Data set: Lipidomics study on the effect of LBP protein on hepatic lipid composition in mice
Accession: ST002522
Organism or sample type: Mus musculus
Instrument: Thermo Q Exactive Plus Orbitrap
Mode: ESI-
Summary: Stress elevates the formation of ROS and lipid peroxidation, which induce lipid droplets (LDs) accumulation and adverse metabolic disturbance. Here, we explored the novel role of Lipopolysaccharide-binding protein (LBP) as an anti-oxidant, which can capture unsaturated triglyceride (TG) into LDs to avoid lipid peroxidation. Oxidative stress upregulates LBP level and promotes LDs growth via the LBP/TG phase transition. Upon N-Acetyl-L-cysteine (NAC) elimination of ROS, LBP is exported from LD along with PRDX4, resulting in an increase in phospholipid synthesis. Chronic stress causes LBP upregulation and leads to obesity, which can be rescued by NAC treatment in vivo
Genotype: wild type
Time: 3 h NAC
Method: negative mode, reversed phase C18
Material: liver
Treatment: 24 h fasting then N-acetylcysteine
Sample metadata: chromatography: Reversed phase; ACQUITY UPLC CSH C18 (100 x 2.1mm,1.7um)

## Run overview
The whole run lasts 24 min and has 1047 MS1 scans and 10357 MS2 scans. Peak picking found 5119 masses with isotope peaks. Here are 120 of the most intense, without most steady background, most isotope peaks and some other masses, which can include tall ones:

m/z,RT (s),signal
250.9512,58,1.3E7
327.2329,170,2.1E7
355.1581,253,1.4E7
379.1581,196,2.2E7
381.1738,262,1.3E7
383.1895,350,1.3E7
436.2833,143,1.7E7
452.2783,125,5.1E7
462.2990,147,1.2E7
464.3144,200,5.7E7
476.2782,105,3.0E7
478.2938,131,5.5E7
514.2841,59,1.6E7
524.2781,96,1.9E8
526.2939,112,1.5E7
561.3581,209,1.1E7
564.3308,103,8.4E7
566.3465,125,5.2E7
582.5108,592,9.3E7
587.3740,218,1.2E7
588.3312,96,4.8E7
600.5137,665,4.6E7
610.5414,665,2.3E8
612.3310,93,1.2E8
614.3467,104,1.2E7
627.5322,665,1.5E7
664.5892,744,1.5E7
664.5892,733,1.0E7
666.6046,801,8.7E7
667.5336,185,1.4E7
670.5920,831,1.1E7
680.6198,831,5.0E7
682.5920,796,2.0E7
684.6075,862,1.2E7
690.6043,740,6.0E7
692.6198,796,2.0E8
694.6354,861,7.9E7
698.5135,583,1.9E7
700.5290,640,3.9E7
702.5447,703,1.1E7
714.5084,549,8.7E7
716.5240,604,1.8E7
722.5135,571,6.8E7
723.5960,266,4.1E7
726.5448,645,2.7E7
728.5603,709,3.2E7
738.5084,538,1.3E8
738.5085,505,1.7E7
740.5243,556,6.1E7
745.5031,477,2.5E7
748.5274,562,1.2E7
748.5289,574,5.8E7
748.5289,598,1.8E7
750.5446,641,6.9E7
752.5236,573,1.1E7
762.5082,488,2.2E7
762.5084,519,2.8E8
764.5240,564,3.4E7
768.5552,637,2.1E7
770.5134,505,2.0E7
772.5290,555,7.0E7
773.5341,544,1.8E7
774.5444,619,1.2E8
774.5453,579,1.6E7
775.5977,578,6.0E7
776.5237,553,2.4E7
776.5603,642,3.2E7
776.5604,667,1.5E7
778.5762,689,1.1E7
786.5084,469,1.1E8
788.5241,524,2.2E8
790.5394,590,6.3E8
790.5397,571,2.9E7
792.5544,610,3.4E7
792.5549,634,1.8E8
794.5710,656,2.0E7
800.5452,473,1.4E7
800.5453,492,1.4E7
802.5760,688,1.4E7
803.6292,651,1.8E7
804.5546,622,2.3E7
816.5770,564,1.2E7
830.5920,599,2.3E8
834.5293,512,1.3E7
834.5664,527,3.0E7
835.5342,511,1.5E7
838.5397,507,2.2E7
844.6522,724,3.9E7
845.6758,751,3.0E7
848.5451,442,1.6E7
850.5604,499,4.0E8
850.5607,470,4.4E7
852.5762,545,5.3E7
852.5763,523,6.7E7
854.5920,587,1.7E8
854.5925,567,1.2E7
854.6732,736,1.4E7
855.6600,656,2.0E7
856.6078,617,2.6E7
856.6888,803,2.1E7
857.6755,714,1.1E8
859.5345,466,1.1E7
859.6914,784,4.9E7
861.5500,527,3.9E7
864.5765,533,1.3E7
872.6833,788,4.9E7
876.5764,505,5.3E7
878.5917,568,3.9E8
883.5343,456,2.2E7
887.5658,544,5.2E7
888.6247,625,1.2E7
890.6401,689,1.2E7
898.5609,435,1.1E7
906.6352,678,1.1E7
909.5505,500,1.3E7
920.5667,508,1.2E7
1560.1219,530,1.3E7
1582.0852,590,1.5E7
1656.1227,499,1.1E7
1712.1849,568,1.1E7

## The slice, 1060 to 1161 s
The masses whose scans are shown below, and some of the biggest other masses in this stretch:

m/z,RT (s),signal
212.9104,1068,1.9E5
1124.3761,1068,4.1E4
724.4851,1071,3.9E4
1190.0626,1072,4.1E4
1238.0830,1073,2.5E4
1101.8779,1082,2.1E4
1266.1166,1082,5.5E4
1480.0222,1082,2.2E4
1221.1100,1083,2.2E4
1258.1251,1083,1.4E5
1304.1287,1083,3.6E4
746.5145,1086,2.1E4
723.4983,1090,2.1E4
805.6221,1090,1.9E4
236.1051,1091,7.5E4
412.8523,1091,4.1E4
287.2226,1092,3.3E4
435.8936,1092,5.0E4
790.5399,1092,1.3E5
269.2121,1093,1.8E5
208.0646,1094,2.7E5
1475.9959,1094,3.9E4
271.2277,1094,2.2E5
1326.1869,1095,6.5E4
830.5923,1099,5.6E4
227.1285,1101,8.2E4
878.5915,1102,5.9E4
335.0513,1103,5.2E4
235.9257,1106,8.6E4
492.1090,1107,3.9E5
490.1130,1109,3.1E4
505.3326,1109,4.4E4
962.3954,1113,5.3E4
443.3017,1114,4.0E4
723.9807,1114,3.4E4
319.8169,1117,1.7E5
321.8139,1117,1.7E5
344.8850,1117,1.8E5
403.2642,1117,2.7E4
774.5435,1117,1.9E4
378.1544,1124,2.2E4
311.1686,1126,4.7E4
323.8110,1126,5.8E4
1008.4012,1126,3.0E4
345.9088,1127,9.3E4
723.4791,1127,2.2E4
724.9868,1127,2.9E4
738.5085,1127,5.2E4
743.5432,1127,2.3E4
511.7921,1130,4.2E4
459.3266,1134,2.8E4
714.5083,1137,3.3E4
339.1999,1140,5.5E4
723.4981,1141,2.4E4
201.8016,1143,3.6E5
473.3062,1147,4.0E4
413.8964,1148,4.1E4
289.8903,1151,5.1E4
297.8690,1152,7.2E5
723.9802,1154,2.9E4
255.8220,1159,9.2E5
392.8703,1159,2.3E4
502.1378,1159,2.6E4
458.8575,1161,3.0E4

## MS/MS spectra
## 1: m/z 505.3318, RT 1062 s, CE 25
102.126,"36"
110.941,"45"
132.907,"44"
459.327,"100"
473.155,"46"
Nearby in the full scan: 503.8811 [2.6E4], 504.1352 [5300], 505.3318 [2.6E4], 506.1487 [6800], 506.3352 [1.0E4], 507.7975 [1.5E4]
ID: Ion formula probably C33H45O4-. A better scan would help confirm this. Much of the strong signal is not assigned to this ion.

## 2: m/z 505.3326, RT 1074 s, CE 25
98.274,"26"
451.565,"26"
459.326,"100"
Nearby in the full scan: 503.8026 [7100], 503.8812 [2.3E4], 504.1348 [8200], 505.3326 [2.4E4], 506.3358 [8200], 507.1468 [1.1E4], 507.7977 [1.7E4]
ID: Ion formula probably C33H45O4-. A better scan would help confirm this. Confidence 0.88.
Peaks:
459.326 = C32H43O2- loss of CH2O2

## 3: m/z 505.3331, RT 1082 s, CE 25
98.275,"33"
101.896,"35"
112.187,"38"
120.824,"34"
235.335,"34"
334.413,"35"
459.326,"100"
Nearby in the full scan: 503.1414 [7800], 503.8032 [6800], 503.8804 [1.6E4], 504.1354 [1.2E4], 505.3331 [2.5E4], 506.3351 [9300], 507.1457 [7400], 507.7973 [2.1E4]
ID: Ion formula probably C33H45O4-. A better scan would help confirm this. Much of the strong signal is not assigned to this ion.

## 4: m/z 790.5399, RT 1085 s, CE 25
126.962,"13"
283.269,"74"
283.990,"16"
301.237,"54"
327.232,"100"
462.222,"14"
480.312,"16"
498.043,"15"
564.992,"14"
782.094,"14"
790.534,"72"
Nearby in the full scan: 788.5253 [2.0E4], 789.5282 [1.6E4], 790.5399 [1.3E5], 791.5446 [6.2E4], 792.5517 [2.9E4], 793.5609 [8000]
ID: Ion C45H77NO8P-, likely [M-H]- of C45H78NO8P; structure open. Confidence 0.95.
Peaks:
790.534 = C45H77NO8P- (precursor)
480.312 = C30H42NO4-
327.232 = C22H31O2-
301.237 = C17H33O4-

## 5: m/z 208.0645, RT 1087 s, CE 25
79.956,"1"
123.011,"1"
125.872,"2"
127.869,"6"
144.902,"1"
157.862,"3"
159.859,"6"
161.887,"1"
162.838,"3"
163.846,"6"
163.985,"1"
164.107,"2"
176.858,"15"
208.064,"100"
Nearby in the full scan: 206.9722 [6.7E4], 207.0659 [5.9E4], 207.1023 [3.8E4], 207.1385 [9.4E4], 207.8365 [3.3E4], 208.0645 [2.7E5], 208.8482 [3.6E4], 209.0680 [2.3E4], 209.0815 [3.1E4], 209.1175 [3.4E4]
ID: Reads as inorganic or metal-containing ion. Confidence 0.80.

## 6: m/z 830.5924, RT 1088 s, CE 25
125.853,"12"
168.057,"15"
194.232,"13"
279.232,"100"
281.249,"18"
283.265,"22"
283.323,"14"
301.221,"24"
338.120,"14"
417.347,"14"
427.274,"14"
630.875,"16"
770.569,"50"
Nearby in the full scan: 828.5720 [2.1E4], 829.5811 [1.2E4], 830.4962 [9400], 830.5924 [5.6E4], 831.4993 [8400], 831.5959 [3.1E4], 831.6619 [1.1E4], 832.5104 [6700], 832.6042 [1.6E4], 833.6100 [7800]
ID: Level 3: PC 36:2 | C44H84NO8P | [M+HCOO]-.
Peaks:
770.569 = C43H81NO8P- loss of C2H4O2
283.265 = C18H35O2-
281.249 = C18H33O2-
279.232 = C18H31O2-
168.057 = C12H8O-•

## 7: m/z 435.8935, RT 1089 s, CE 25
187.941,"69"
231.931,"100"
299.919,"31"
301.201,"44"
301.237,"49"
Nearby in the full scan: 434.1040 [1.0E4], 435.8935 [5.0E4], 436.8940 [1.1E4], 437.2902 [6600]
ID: Reads as inorganic or metal-containing ion. Confidence 0.80.

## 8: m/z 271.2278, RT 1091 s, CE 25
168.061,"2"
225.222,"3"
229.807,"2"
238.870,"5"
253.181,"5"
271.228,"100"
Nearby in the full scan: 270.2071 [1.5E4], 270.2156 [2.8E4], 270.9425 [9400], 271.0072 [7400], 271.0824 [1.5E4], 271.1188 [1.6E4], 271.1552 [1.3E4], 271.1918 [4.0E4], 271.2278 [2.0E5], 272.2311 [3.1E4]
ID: Composition C16H31O3-; not identified further. A better scan would help confirm this.

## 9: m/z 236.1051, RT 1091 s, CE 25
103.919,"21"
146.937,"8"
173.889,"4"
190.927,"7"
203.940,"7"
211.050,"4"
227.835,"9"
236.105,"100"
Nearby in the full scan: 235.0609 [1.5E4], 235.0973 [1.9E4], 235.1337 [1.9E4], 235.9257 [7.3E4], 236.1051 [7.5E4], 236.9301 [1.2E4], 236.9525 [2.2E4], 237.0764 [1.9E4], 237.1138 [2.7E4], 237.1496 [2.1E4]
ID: Reads as inorganic or metal-containing ion. Confidence 0.80. The spectrum may be mixed.

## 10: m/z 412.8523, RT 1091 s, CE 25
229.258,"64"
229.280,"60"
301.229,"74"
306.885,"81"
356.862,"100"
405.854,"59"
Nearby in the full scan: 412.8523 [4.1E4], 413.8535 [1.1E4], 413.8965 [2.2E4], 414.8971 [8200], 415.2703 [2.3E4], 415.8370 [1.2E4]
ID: Reads as inorganic or metal-containing ion. A better scan would help confirm this. Confidence 0.78.

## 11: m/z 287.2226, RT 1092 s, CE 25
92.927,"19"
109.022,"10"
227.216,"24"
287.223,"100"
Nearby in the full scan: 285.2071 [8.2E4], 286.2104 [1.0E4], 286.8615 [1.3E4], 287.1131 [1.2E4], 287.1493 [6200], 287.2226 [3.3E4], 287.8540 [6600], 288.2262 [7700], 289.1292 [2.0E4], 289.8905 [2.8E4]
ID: Ion formula probably C16H31O4-. Another ion of the same compound would help confirm this.

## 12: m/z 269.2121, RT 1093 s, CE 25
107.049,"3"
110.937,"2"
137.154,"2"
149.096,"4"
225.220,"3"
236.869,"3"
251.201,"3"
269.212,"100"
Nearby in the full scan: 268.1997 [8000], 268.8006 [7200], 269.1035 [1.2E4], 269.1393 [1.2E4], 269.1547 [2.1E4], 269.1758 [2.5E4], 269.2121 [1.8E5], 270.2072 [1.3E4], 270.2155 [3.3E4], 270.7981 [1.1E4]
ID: Ion formula probably C16H29O3-. A better scan would help confirm this.

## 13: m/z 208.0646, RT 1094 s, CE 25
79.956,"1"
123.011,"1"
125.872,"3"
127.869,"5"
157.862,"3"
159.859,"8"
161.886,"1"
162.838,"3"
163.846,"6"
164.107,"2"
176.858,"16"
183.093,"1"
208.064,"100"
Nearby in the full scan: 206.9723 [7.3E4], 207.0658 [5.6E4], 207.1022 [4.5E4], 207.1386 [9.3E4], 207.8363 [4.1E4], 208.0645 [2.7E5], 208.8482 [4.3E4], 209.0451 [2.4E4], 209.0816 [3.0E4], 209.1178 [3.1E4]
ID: Reads as inorganic or metal-containing ion. Confidence 0.80.

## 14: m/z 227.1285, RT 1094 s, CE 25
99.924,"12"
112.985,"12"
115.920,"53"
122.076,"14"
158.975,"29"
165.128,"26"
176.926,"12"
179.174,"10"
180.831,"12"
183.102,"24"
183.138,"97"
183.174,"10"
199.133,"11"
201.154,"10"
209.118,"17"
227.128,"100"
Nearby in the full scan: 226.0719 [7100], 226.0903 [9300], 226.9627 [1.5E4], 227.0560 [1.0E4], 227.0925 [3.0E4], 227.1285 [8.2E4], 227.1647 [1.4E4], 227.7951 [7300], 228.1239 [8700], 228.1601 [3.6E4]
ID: Tentatively the lipid FA 12:2;O2 (C12H20O4, [M-H]-).

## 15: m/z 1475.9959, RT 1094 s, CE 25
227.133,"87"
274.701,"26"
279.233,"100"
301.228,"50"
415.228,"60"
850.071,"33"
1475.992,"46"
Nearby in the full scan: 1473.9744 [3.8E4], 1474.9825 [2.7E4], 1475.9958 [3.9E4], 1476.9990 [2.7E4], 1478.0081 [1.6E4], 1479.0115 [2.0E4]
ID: Ion formula probably C83H145O17P2-. Confidence 0.59.
Peaks:
1475.992 = C83H145O17P2- (precursor)
415.228 = C28H31O3-
279.233 = C18H31O2-

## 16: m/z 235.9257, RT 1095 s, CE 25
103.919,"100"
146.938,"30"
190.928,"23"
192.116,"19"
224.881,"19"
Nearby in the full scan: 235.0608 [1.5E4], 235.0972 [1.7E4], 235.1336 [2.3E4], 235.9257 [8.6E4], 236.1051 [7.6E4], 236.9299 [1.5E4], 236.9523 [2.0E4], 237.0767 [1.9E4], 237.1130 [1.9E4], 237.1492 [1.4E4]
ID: Reads as inorganic or metal-containing ion. Confidence 0.65. The spectrum may be mixed.

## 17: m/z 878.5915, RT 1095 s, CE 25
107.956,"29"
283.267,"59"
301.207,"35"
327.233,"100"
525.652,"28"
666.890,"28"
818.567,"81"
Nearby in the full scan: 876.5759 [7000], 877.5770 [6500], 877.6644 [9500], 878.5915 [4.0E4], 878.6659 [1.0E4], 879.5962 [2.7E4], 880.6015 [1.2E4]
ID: Composition C49H85NO10P-; not identified further. A better scan would help confirm this.

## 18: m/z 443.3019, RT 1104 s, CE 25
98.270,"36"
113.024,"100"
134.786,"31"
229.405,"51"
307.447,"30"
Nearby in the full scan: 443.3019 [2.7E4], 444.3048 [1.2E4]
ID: Ion formula probably C24H43O7-. A better scan would help confirm this. Much of the strong signal is not assigned to this ion.

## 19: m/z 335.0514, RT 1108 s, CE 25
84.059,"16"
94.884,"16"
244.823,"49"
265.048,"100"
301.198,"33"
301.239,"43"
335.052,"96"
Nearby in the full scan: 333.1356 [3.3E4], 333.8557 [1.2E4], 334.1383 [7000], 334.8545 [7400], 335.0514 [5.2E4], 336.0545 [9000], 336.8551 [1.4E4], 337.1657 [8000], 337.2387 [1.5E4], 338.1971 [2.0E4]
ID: Bisphenol AF, Oc1ccc(C(c2ccc(O)cc2)(C(F)(F)F)C(F)(F)F)cc1 or a close isomer (C15H10F6O2, [M-H]-).

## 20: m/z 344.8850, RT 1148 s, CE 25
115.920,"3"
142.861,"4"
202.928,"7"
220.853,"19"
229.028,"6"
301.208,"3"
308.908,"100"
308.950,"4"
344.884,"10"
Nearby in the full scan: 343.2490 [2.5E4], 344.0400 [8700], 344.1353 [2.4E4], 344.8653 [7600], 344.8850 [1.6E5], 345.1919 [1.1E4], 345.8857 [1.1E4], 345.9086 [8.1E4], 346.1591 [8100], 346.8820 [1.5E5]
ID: Reads as inorganic or metal-containing ion. Confidence 0.80.

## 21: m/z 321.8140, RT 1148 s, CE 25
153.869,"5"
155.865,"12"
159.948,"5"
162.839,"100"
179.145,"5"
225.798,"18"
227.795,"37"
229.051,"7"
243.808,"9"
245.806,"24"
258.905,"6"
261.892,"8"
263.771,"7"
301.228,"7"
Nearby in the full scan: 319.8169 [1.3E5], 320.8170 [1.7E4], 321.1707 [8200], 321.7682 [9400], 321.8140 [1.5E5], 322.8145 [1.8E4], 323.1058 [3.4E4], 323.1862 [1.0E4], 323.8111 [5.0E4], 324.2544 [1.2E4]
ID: Reads as inorganic or metal-containing ion. Confidence 0.80.

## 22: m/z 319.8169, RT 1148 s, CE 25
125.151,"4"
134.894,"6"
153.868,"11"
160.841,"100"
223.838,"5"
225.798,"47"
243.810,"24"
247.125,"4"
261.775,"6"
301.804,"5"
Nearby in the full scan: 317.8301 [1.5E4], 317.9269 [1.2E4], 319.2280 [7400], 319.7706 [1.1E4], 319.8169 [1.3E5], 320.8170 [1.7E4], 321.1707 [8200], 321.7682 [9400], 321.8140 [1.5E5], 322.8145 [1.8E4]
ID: Reads as inorganic or metal-containing ion. Confidence 0.80.

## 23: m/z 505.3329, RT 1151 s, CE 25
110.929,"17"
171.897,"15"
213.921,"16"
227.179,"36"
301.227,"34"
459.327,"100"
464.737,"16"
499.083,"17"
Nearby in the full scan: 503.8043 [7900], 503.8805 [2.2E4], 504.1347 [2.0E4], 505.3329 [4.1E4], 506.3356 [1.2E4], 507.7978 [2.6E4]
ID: Ion formula probably C33H45O4-. A better scan would help confirm this.

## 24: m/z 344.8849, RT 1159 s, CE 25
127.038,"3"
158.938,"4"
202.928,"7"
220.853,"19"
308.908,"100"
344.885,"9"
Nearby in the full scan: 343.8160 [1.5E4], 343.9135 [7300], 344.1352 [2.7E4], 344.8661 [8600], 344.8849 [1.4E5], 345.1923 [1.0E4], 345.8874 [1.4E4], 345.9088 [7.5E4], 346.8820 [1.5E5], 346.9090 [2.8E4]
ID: Reads as inorganic or metal-containing ion. Confidence 0.80.

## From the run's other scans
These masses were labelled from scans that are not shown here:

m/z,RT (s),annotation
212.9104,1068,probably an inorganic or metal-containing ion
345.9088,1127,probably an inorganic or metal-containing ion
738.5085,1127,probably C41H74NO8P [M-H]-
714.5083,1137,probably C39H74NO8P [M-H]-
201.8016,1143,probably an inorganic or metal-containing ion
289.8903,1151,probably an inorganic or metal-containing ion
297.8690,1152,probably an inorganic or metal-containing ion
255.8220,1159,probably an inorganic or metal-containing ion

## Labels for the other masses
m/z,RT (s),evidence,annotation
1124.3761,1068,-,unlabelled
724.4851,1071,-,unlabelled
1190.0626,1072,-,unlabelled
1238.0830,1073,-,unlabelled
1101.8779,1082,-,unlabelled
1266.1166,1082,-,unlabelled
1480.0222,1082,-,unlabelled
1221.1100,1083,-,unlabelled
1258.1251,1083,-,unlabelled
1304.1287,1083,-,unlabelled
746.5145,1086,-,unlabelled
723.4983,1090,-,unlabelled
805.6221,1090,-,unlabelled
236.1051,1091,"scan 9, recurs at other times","probably an inorganic or metal-containing ion (perhaps background, or a peak's tail)"
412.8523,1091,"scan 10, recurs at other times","probably an inorganic or metal-containing ion (perhaps background, or a peak's tail)"
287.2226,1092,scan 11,tentatively C16H31O4-
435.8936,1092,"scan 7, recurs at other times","probably an inorganic or metal-containing ion (perhaps background, or a peak's tail)"
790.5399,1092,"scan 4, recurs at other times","probably C45H78NO8P [M-H]- (perhaps background, or a peak's tail)"
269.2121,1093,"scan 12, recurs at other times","tentatively C16H29O3- (perhaps background, or a peak's tail)"
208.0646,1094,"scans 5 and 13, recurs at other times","probably an inorganic or metal-containing ion (perhaps background, or a peak's tail)"
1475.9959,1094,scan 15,tentatively C83H145O17P2-
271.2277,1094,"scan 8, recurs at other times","probably C16H31O3- (perhaps background, or a peak's tail)"
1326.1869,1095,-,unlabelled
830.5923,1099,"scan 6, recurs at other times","PC 36:2, C44H84NO8P [M+HCOO]- (perhaps background, or a peak's tail)"
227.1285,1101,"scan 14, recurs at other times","tentatively FA 12:2;O2, C12H20O4 [M-H]- (perhaps background, or a peak's tail)"
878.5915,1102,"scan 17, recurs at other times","probably C49H85NO10P- (perhaps background, or a peak's tail)"
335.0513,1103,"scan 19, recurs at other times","likely Bisphenol AF or an isomer, C15H10F6O2 [M-H]-, usually a lab contaminant (perhaps background, or a peak's tail)"
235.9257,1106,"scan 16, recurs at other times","probably an inorganic or metal-containing ion (perhaps background, or a peak's tail)"
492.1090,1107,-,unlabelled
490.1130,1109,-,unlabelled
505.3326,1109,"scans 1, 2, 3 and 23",tentatively C33H45O4- (the spectrum may be mixed)
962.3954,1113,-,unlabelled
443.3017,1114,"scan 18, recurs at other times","tentatively C24H43O7- (the spectrum may be mixed) (perhaps background, or a peak's tail)"
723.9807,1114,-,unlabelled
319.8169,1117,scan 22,probably an inorganic or metal-containing ion
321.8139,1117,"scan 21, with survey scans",probably an isotope peak of 319.8169
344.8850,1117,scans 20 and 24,probably an inorganic or metal-containing ion
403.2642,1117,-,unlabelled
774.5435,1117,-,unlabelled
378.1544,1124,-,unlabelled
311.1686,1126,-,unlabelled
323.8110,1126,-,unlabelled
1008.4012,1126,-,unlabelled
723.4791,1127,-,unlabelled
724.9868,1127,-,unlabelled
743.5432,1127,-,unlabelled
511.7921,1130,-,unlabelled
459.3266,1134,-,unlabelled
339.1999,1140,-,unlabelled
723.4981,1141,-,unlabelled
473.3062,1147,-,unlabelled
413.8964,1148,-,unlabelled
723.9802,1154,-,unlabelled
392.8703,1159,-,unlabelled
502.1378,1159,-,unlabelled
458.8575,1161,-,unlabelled